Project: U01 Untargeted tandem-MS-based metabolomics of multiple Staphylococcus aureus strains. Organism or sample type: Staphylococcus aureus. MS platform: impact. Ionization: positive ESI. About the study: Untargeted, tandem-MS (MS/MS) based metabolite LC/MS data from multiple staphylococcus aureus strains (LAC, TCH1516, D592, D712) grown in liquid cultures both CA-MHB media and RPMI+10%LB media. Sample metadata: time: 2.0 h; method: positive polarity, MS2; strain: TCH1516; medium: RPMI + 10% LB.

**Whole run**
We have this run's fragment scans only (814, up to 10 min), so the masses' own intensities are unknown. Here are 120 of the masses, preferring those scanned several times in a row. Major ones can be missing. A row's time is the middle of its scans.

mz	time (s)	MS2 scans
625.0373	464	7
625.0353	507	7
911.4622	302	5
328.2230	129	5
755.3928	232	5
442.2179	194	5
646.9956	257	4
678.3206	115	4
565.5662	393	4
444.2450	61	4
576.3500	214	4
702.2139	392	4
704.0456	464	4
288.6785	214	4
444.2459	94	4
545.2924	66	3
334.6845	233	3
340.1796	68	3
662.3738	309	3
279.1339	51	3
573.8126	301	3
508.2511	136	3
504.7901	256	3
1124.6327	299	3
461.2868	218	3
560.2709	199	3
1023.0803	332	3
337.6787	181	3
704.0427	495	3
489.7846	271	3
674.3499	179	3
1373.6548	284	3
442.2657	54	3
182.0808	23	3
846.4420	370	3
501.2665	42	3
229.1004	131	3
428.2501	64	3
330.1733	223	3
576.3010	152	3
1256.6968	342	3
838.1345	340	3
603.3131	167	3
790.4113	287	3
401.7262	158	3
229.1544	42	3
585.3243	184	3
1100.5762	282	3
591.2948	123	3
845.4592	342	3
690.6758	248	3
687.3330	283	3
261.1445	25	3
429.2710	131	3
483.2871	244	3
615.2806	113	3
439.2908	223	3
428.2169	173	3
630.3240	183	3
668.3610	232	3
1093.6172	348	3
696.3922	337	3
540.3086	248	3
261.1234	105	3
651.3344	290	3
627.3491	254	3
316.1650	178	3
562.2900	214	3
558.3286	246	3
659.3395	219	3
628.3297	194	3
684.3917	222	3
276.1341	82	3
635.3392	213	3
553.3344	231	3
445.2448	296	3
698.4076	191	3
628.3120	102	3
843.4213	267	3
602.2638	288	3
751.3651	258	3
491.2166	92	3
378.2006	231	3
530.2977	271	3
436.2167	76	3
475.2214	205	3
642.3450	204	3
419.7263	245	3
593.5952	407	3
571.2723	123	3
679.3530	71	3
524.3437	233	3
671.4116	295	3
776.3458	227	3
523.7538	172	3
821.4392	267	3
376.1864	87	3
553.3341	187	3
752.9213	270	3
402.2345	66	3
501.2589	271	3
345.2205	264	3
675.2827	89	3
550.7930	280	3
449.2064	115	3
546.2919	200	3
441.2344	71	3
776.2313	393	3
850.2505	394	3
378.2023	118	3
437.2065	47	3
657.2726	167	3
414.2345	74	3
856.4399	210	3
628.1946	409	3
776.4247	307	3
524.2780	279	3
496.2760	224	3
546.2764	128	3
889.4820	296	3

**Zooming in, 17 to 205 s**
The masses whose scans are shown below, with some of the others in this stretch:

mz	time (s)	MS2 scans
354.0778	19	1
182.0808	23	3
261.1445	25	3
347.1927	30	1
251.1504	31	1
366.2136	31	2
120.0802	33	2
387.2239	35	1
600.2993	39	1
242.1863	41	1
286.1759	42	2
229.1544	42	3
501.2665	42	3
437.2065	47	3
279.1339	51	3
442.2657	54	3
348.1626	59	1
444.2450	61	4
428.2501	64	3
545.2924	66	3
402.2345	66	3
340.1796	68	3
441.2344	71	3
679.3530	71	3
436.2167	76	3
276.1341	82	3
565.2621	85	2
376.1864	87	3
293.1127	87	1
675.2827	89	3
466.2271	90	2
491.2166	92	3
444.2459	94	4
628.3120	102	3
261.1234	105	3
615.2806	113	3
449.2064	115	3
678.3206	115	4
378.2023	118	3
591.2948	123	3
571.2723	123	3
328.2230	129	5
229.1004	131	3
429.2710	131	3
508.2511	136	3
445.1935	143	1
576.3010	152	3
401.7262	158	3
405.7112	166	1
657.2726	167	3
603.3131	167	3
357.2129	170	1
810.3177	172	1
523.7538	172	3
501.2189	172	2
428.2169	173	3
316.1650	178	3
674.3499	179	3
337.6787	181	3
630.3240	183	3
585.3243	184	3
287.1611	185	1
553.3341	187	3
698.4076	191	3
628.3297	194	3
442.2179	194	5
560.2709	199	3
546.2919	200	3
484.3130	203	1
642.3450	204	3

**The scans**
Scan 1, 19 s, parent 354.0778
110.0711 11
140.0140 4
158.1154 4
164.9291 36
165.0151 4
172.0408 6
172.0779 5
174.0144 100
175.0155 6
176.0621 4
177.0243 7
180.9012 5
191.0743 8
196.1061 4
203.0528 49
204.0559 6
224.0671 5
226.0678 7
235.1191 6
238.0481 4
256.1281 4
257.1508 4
Losses from the precursor: C6H12O6 to 174.0144. Formula candidates: C11H20N3O6S2+, score 0.09. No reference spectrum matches.

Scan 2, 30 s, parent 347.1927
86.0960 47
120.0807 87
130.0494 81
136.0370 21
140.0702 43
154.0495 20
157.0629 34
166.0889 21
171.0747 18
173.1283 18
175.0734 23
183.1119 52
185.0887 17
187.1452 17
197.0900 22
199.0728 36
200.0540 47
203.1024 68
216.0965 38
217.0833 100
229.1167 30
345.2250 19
C14H27N4O6+; most likely C14H26N4O6 as [M+H]+. No structure assigned. (p = 0.91).
Peak assignments: 86.0960: C5H12N+; 120.0807: C8H10N+; 130.0494: C5H8NO3+; 140.0702: C7H10NO2+; 154.0495: C7H8NO3+; 171.0747: C7H11N2O3+; 173.1283: C8H17N2O2+; 175.0734: C11H11O2+; 183.1119: C9H15N2O2+; 197.0900: C9H13N2O3+; 200.0540: C8H10NO5+; 203.1024: C8H15N2O4+; 216.0965: C8H14N3O4+; 229.1167: C10H17N2O4+

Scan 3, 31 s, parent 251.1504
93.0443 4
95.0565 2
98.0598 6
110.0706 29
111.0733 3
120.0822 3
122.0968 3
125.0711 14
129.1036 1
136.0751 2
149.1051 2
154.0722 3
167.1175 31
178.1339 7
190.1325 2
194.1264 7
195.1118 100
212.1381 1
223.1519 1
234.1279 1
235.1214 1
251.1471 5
C12H19N4O2+; most likely C12H18N4O2 as [M+H]+. No structure assigned. This scan alone may not settle the call. (p = 0.80).
Possible structures for C12H18N4O2 [M+H]+ (probability): Cyclo(histidyl-leucyl), CC(C)CC1NC(=O)C(Cc2cnc[nH]2)NC1=O (0.30); not listed (0.70)
Peak assignments: 98.0598: C5H8NO+; 110.0706: C5H8N3+; 125.0711: C6H9N2O+; 167.1175: C9H15N2O+ loss of C3H4N2O; 178.1339: C10H16N3+ loss of C2H3NO2; 194.1264: C10H16N3O+ loss of C2H3NO; 195.1118: C10H15N2O2+ loss of C2H4N2; 251.1471: C12H19N4O2+ (precursor)

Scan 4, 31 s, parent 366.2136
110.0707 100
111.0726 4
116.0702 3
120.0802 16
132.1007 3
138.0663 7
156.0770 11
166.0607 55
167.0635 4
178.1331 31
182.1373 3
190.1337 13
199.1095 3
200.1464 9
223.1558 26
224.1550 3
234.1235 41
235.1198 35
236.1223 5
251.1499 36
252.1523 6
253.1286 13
C17H28N5O4+; most likely C17H27N5O4 as [M+H]+. No structure assigned. (p = 1.00).
Possible structures for C17H27N5O4 [M+H]+ (probability): CC(C)CC(N)C(=O)NC(Cc1cnc[nH]1)C(=O)N1CCCC1C(=O)O (0.47); CCC(C)C(N)C(=O)NC(Cc1cnc[nH]1)C(=O)N1CCCC1C(=O)O (0.11); not listed (0.42)
Peak assignments: 110.0707: C5H8N3+; 120.0802: C8H10N+; 138.0663: C6H8N3O+; 156.0770: C6H10N3O2+; 166.0607: C7H8N3O2+; 178.1331: C10H16N3+; 190.1337: C11H16N3+; 234.1235: C12H16N3O2+; 251.1499: C12H19N4O2+; 253.1286: C11H17N4O3+

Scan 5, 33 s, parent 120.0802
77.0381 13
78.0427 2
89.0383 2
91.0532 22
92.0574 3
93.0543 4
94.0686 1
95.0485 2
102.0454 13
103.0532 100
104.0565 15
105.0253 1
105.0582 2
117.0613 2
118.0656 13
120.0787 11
Ion formula C8H10N+; adduct and structure open. (p = 1.00).
Peak assignments: 77.0381: C6H5+ loss of C2H5N; 91.0532: C7H7+ loss of CH3N; 103.0532: C8H7+ loss of NH3

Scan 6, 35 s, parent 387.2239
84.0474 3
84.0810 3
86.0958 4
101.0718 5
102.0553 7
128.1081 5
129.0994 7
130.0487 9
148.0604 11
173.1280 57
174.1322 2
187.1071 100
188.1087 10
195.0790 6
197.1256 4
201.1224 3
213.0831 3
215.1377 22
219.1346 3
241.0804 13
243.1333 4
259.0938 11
C17H31N4O6+; most likely C17H30N4O6 as [M+H]+. No structure assigned. (p = 0.99). Class: Polypeptides.
Possible structures for C17H30N4O6 [M+H]+ (probability): CCC(C)C(NC(=O)C(N)CO)C(=O)N1CCCC1C(=O)NC(C)C(=O)O (in silico) (0.08); CC(C)CC(NC(=O)C(N)CO)C(=O)N1CCCC1C(=O)NC(C)C(=O)O (in silico) (0.07); CC(NC(=O)C1CCCN1C(=O)C(NC(=O)C(N)C(C)O)C(C)C)C(=O)O (in silico) (0.03); not listed (0.82)
Peak assignments: 86.0958: C5H12N+; 101.0718: C4H9N2O+; 102.0553: C4H8NO2+; 130.0487: C5H8NO3+; 148.0604: C5H10NO4+; 173.1280: C8H17N2O2+; 187.1071: C8H15N2O3+; 195.0790: C14H11O+; 215.1377: C10H19N2O3+; 241.0804: C10H13N2O5+

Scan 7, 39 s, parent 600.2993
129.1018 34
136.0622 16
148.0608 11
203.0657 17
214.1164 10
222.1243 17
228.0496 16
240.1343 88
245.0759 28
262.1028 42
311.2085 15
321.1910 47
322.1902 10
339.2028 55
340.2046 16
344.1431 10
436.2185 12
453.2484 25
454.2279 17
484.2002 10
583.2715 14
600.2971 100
C25H42N7O10+; most likely C25H41N7O10 as [M+H]+. No structure assigned. (p = 0.98).
Possible structures for C25H41N7O10 [M+H]+ (probability): CC(C)C(NC(=O)C(CCCCN)NC(=O)C1CCC(=O)N1)C(=O)NC(CC(N)=O)C(=O)NC(CCC(=O)O)C(=O)O (in silico) (0.15); not listed (0.85)
Peak assignments: 129.1018: C6H13N2O+; 322.1902: C20H24N3O+; 344.1431: C14H22N3O7+; 454.2279: C20H32N5O7+; 484.2002: C20H30N5O9+; 583.2715: C25H39N6O10+ loss of NH3; 600.2971: C25H42N7O10+ (precursor)

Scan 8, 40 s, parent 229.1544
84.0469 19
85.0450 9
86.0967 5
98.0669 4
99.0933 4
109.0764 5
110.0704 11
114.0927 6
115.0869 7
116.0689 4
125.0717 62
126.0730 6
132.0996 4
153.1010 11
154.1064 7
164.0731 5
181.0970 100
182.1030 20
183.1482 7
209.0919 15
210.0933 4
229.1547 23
Ion formula C11H21N2O3+; adduct and structure open. Possibly formed in the source. (p = 0.95).
Peak assignments: 86.0967: C5H12N+; 109.0764: C6H9N2+; 115.0869: C5H11N2O+; 116.0689: C5H10NO2+; 125.0717: C6H9N2O+; 153.1010: C8H13N2O+ loss of C3H8O2; 181.0970: C9H13N2O2+; 183.1482: C10H19N2O+ loss of CH2O2; 229.1547: C11H21N2O3+ (precursor)

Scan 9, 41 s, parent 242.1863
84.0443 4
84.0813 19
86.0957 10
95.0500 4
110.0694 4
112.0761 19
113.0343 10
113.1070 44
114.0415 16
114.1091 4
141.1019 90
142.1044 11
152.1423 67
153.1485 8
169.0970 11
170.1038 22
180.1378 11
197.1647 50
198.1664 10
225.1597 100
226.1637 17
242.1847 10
C12H24N3O2+; most likely C12H23N3O2 as [M+H]+. No structure assigned. (p = 0.84).
Possible structures for C12H23N3O2 [M+H]+ (probability): 3-(4-aminobutyl)-6-(2-methylpropyl)piperazine-2,5-dione, CC(C)CC1NC(=O)C(CCCCN)NC1=O (0.25); 3-(4-aminobutyl)-6-[(2S)-butan-2-yl]piperazine-2,5-dione, CCC(C)C1NC(=O)C(CCCCN)NC1=O (in silico) (0.06); not listed (0.69)
Peak assignments: 84.0813: C5H10N+; 86.0957: C5H12N+; 95.0500: C6H7O+; 110.0694: C5H8N3+; 112.0761: C6H10NO+; 113.0343: C4H5N2O2+; 113.1070: C6H13N2+; 141.1019: C7H13N2O+; 152.1423: C10H18N+ loss of C2H6N2O2; 169.0970: C8H13N2O2+ loss of C4H11N; 180.1378: C11H18NO+ loss of CH6N2O; 197.1647: C11H21N2O+ loss of CH3NO; 225.1597: C12H21N2O2+ loss of NH3; 242.1847: C12H24N3O2+ (precursor)

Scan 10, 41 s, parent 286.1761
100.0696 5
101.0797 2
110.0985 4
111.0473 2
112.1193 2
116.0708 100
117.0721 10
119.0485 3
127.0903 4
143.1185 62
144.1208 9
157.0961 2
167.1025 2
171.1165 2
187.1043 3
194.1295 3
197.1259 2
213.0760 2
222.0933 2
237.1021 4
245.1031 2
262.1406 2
C13H24N3O4+; most likely C13H23N3O4 as [M+H]+. No structure assigned. (p = 0.98).
Possible structures for C13H23N3O4 [M+H]+ (probability): Ala-Val-Pro, CC(N)C(=O)NC(C(=O)N1CCCC1C(=O)O)C(C)C (0.14); Gly-Leu-Pro, CC(C)CC(NC(=O)CN)C(=O)N1CCCC1C(=O)O (0.13); Gly-Ile-Pro, CCC(C)C(NC(=O)CN)C(=O)N1CCCC1C(=O)O (0.12); CC(C)CC(N)C(=O)NCC(=O)N1CCCC1C(=O)O (0.09); Val-Ala-Pro, CC(NC(=O)C(N)C(C)C)C(=O)N1CCCC1C(=O)O (0.08); not listed (0.44)
Peak assignments: 116.0708: C5H10NO2+; 143.1185: C7H15N2O+

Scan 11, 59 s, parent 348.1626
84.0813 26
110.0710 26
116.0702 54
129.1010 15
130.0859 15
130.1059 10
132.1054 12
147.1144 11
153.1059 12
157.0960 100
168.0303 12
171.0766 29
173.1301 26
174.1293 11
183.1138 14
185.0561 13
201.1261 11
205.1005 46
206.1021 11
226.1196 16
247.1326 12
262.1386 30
Fragments with one fitting formula: 116.0702 C5H10NO2+, 84.0813 C5H10N+. No confident formula. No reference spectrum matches.

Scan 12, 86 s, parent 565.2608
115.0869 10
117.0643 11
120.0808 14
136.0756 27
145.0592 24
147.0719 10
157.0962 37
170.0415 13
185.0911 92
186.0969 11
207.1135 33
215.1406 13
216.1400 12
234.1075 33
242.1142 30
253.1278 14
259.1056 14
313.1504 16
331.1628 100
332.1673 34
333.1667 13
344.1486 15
C25H37N6O9+; most likely C25H36N6O9 as [M+H]+. No structure assigned. This scan alone may not settle the call. (p = 0.93).
Possible structures for C25H36N6O9 [M+H]+ (probability): CC(N)C(=O)NC(Cc1ccc(O)cc1)C(=O)N1CCCC1C(=O)NC(CO)C(=O)NCC(=O)NC(C)C(=O)O (in silico) (0.09); CC(NC(=O)CNC(=O)C(CO)NC(=O)C1CCCN1C(=O)C(C)NC(=O)C(N)Cc1ccc(O)cc1)C(=O)O (in silico) (0.03); not listed (0.88)
Peak assignments: 115.0869: C5H11N2O+; 117.0643: C4H9N2O2+; 120.0808: C8H10N+; 136.0756: C8H10NO+; 145.0592: C5H9N2O3+; 157.0962: C7H13N2O2+; 185.0911: C8H13N2O3+; 207.1135: C11H15N2O2+; 234.1075: C8H16N3O5+; 259.1056: C14H15N2O3+; 331.1628: C18H23N2O4+; 344.1486: C19H22NO5+

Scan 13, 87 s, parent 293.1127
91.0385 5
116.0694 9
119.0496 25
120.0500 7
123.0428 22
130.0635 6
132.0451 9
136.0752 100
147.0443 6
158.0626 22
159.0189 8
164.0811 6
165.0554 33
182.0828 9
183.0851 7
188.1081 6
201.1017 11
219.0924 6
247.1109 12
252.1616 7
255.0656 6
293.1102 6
Tentative composition C14H17N2O5+. (p = 0.85). Class: Carboxylic acids and derivatives.
Possible structures for C14H18N2O6 [M+H-H2O]+ (probability): Glutamyltyrosine, NC(CCC(=O)NC(Cc1ccc(O)cc1)C(=O)O)C(=O)O (0.21); not listed (0.79)
Peak assignments: 91.0385: C3H7O3+; 116.0694: C5H10NO2+; 119.0496: C8H7O+; 123.0428: C7H7O2+; 130.0635: C9H8N+; 132.0451: C8H6NO+; 136.0752: C8H10NO+; 147.0443: C9H7O2+; 201.1017: C12H13N2O+ loss of C2H4O4; 293.1102: C14H17N2O5+ (precursor)

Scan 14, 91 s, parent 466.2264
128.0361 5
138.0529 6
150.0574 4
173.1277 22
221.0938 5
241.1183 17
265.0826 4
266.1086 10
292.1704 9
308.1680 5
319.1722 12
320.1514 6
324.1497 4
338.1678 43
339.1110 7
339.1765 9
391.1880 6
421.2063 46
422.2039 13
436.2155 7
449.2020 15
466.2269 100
C19H33N5NaO7+; most likely C19H33N5O7 as [M+Na]+. No structure assigned. This scan alone may not settle the call. (p = 0.92).
Peak assignments: 292.1704: C12H23N5NaO2+; 320.1514: C9H23N5NaO6+; 421.2063: C18H30N4NaO6+ loss of CH3NO; 436.2155: C18H31N5NaO6+ loss of CH2O; 449.2020: C19H30N4NaO7+ loss of NH3; 466.2269: C19H33N5NaO7+ (precursor)

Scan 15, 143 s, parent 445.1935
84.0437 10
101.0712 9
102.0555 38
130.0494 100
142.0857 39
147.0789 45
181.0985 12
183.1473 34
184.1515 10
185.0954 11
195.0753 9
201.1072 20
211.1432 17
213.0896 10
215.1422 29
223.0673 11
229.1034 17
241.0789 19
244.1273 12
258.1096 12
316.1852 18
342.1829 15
Fragments with one fitting formula: 130.0494 C5H8NO3+, 102.0555 C4H8NO2+, 101.0712 C4H9N2O+, 84.0437 C4H6NO+. No confident formula. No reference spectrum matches.

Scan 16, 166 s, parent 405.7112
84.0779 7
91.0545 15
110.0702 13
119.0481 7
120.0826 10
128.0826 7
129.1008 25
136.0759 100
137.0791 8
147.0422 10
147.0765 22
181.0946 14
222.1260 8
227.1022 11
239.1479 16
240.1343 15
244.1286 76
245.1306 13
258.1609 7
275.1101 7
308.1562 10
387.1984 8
Fragments with one fitting formula: 136.0759 C8H10NO+, 91.0545 C7H7+. No confident formula. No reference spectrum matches.

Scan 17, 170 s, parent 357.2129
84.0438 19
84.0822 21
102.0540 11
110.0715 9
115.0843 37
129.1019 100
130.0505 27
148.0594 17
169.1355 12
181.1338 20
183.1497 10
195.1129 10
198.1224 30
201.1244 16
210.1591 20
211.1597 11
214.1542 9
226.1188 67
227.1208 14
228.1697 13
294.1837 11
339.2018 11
C16H29N4O5+; most likely C16H28N4O5 as [M+H]+. No structure assigned. (p = 0.88).
Possible structures for C16H28N4O5 [M+H]+ (probability): Pro-Gln-Ile, CCC(C)C(NC(=O)C(CCC(N)=O)NC(=O)C1CCCN1)C(=O)O (0.16); not listed (0.84)
Peak assignments: 84.0438: C4H6NO+; 102.0540: C4H8NO2+; 110.0715: C5H8N3+; 129.1019: C6H13N2O+; 130.0505: C5H8NO3+; 148.0594: C5H10NO4+; 181.1338: C10H17N2O+; 183.1497: C10H19N2O+; 195.1129: C10H15N2O2+; 198.1224: C9H16N3O2+; 210.1591: C11H20N3O+; 214.1542: C10H20N3O2+; 228.1697: C11H22N3O2+; 339.2018: C16H27N4O4+ loss of H2O

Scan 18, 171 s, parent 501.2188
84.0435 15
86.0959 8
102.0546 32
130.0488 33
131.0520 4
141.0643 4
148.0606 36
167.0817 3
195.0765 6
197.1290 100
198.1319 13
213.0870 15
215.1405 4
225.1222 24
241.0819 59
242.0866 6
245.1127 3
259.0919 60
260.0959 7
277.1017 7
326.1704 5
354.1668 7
C21H33N4O10+; most likely C21H32N4O10 as [M+H]+. No structure assigned. (p = 0.89).
Possible structures for C21H32N4O10 [M+H]+ (probability): CC(C)CC(NC(=O)C1CCC(=O)N1)C(=O)NC(CCC(=O)O)C(=O)NC(CCC(=O)O)C(=O)O (in silico) (0.08); CCC(C)C(NC(=O)C1CCC(=O)N1)C(=O)NC(CCC(=O)O)C(=O)NC(CCC(=O)O)C(=O)O (in silico) (0.07); not listed (0.85)
Peak assignments: 84.0435: C4H6NO+; 86.0959: C5H12N+; 102.0546: C4H8NO2+; 130.0488: C5H8NO3+; 148.0606: C5H10NO4+; 195.0765: C9H11N2O3+; 197.1290: C10H17N2O2+; 213.0870: C9H13N2O4+; 225.1222: C11H17N2O3+; 241.0819: C10H13N2O5+; 259.0919: C10H15N2O6+; 277.1017: C10H17N2O7+; 326.1704: C15H24N3O5+

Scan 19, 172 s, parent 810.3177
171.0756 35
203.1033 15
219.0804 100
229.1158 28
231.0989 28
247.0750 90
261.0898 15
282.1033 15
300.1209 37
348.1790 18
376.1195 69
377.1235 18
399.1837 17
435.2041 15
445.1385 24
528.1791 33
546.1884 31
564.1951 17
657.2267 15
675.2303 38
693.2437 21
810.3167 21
Tentative composition C31H52N7O16S+. (p = 0.66).
Possible structures for C31H51N7O16S [M+H]+ (probability): CSCCC(NC(=O)C(N)CC(=O)O)C(=O)NC(CCC(=O)O)C(=O)NC(CO)C(=O)NC(C(=O)NC(CCC(=O)O)C(=O)NC(C(=O)O)C(C)C)C(C)O (in silico) (0.12); not listed (0.88)
Peak assignments: 171.0756: C7H11N2O3+; 810.3167: C31H52N7O16S+ (precursor)

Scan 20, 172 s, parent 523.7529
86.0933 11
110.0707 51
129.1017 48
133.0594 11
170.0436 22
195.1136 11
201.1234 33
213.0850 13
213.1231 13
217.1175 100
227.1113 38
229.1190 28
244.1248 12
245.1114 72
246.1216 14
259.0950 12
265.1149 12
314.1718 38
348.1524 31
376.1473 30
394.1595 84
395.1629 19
No confident formula. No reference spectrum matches.

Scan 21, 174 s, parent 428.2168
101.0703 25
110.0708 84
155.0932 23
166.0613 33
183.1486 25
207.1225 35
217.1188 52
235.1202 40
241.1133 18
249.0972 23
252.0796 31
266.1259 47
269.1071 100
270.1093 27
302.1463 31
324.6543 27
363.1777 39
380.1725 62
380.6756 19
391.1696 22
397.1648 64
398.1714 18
Fragments with one fitting formula: 101.0703 C4H9N2O+. No confident formula. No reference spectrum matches.

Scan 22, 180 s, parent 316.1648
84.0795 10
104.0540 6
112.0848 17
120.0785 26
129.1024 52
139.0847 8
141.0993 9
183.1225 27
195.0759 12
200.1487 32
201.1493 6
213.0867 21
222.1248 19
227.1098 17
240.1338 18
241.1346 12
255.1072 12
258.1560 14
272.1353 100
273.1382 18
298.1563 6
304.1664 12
Fragments with one fitting formula: 84.0795 C5H10N+. No confident formula. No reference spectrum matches.

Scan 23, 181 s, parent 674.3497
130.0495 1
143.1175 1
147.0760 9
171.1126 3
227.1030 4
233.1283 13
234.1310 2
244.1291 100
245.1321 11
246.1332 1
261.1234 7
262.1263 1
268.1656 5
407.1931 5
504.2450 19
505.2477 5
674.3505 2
[M+H]+ of C32H47N7O9; a weak lead is CC(N)C(=O)NC(C(=O)N1CCCC1C(=O)NC(Cc1ccc(O)cc1)C(=O)N1CCCC1C(=O)NC(CCC(N)=O)C(=O)O)C(C)C or something close to it. (p = 0.51).
Peak assignments: 147.0760: C5H11N2O3+; 233.1283: C13H17N2O2+; 261.1234: C14H17N2O3+; 674.3505: C32H48N7O9+ (precursor)

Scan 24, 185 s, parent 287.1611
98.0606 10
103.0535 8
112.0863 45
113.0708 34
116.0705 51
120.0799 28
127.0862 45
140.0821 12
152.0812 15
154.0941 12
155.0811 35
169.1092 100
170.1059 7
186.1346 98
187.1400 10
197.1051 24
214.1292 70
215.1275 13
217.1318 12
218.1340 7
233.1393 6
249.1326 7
Tentative composition C13H23N2O5+. The call may need more than this one scan. (p = 0.66).
Peak assignments: 98.0606: C5H8NO+; 103.0535: C8H7+; 113.0708: C5H9N2O+; 116.0705: C5H10NO2+; 120.0799: C8H10N+; 127.0862: C6H11N2O+; 155.0811: C7H11N2O2+; 197.1051: C13H13N2+; 215.1275: C11H19O4+ loss of C2H4N2O

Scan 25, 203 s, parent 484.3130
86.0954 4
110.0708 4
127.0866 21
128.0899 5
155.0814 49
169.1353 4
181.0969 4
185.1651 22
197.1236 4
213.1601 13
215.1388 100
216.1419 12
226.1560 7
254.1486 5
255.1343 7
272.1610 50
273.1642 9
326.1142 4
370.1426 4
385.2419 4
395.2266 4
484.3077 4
[M+H]+ of C23H41N5O6; a weak lead is CC(C)CC(NC(=O)C(N)C(C)C)C(=O)NCC(=O)N1CCCC1C(=O)NC(C(=O)O)C(C)C or something close to it. (p = 0.51).
Possible structures for C23H41N5O6 [M+H]+ (probability): CC(C)CC(NC(=O)C(N)C(C)C)C(=O)NCC(=O)N1CCCC1C(=O)NC(C(=O)O)C(C)C (0.20); CCC(C)C(NC(=O)C(N)C(C)C)C(=O)NCC(=O)N1CCCC1C(=O)NC(C(=O)O)C(C)C (in silico) (0.04); CCC(C)C(N)C(=O)NC(C(=O)NCC(=O)N1CCCC1C(=O)NC(C(=O)O)C(C)C)C(C)C (in silico) (0.03); not listed (0.73)
Peak assignments: 86.0954: C5H12N+; 110.0708: C5H8N3+; 127.0866: C6H11N2O+; 155.0814: C7H11N2O2+; 185.1651: C10H21N2O+; 213.1601: C11H21N2O2+; 215.1388: C10H19N2O3+; 254.1486: C12H20N3O3+; 255.1343: C12H19N2O4+; 395.2266: C19H31N4O5+ loss of C4H11NO; 484.3077: C23H42N5O6+ (precursor)

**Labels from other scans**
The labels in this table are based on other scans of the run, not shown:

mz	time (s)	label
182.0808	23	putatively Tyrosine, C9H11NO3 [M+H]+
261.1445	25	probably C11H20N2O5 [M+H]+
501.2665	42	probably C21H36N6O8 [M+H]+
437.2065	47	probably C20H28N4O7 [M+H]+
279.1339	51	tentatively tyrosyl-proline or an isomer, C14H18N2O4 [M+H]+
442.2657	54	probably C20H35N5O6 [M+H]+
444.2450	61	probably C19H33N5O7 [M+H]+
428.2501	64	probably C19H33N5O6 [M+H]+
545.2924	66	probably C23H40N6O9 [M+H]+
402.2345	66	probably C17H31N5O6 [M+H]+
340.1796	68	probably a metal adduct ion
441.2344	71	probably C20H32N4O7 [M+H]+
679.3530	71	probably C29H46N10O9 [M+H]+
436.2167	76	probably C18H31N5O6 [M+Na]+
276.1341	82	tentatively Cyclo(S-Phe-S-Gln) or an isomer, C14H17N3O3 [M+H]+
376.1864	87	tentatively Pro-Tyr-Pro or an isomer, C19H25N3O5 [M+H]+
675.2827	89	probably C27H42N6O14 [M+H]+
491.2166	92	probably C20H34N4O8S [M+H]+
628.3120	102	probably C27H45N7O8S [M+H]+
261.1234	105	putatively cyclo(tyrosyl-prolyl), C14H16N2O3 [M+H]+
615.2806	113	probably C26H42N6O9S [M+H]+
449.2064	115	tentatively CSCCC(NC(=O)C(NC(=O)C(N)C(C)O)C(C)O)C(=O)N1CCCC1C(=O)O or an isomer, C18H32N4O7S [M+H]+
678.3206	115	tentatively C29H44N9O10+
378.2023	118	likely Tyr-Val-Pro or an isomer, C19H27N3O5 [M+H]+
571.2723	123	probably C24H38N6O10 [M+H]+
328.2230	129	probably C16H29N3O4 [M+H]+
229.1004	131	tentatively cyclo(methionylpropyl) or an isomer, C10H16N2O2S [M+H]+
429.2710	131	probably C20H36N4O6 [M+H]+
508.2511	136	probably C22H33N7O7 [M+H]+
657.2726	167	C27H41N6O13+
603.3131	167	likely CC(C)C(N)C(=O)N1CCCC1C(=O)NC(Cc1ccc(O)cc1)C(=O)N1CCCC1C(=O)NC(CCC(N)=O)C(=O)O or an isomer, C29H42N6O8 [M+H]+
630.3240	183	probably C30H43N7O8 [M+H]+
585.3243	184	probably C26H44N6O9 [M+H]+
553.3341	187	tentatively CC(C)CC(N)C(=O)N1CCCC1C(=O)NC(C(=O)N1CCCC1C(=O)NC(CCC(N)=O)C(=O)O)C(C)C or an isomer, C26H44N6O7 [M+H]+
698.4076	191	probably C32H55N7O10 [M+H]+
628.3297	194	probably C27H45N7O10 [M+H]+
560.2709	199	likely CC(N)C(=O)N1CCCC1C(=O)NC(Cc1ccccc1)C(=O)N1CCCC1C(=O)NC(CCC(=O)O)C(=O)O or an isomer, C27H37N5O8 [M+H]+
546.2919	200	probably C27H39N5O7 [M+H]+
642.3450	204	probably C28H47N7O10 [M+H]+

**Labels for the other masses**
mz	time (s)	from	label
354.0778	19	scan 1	unknown
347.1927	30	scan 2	probably C14H26N4O6 [M+H]+
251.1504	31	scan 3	probably C12H18N4O2 [M+H]+
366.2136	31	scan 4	probably C17H27N5O4 [M+H]+
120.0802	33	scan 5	C8H10N+
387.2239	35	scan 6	probably C17H30N4O6 [M+H]+
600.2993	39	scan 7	probably C25H41N7O10 [M+H]+
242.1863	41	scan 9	probably C12H23N3O2 [M+H]+
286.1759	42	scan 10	probably C13H23N3O4 [M+H]+
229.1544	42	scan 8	C11H21N2O3+
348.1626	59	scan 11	unknown
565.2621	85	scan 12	probably C25H36N6O9 [M+H]+
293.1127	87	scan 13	tentatively C14H17N2O5+
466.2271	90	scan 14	probably C19H33N5O7 [M+Na]+
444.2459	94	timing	probably [M+H]+ of the molecule that gives 466.2271 (C19H33N5O7)
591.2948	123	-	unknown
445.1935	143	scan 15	unknown
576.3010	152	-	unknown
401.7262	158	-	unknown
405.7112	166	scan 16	unknown
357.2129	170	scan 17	probably C16H28N4O5 [M+H]+
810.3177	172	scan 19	tentatively C31H52N7O16S+
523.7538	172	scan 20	unknown
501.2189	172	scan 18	probably C21H32N4O10 [M+H]+
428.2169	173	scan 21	unknown
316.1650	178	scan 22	unknown
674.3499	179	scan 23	tentatively CC(N)C(=O)NC(C(=O)N1CCCC1C(=O)NC(Cc1ccc(O)cc1)C(=O)N1CCCC1C(=O)NC(CCC(N)=O)C(=O)O)C(C)C or an isomer, C32H47N7O9 [M+H]+
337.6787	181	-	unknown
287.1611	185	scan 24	tentatively C13H23N2O5+
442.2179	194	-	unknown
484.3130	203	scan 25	tentatively CC(C)CC(NC(=O)C(N)C(C)C)C(=O)NCC(=O)N1CCCC1C(=O)NC(C(=O)O)C(C)C or an isomer, C23H41N5O6 [M+H]+

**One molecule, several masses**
- At 90 s, 2 masses probably come from one molecule, C19H33N5O7: 466.2271 [M+Na]+ and 444.2459 [M+H]+.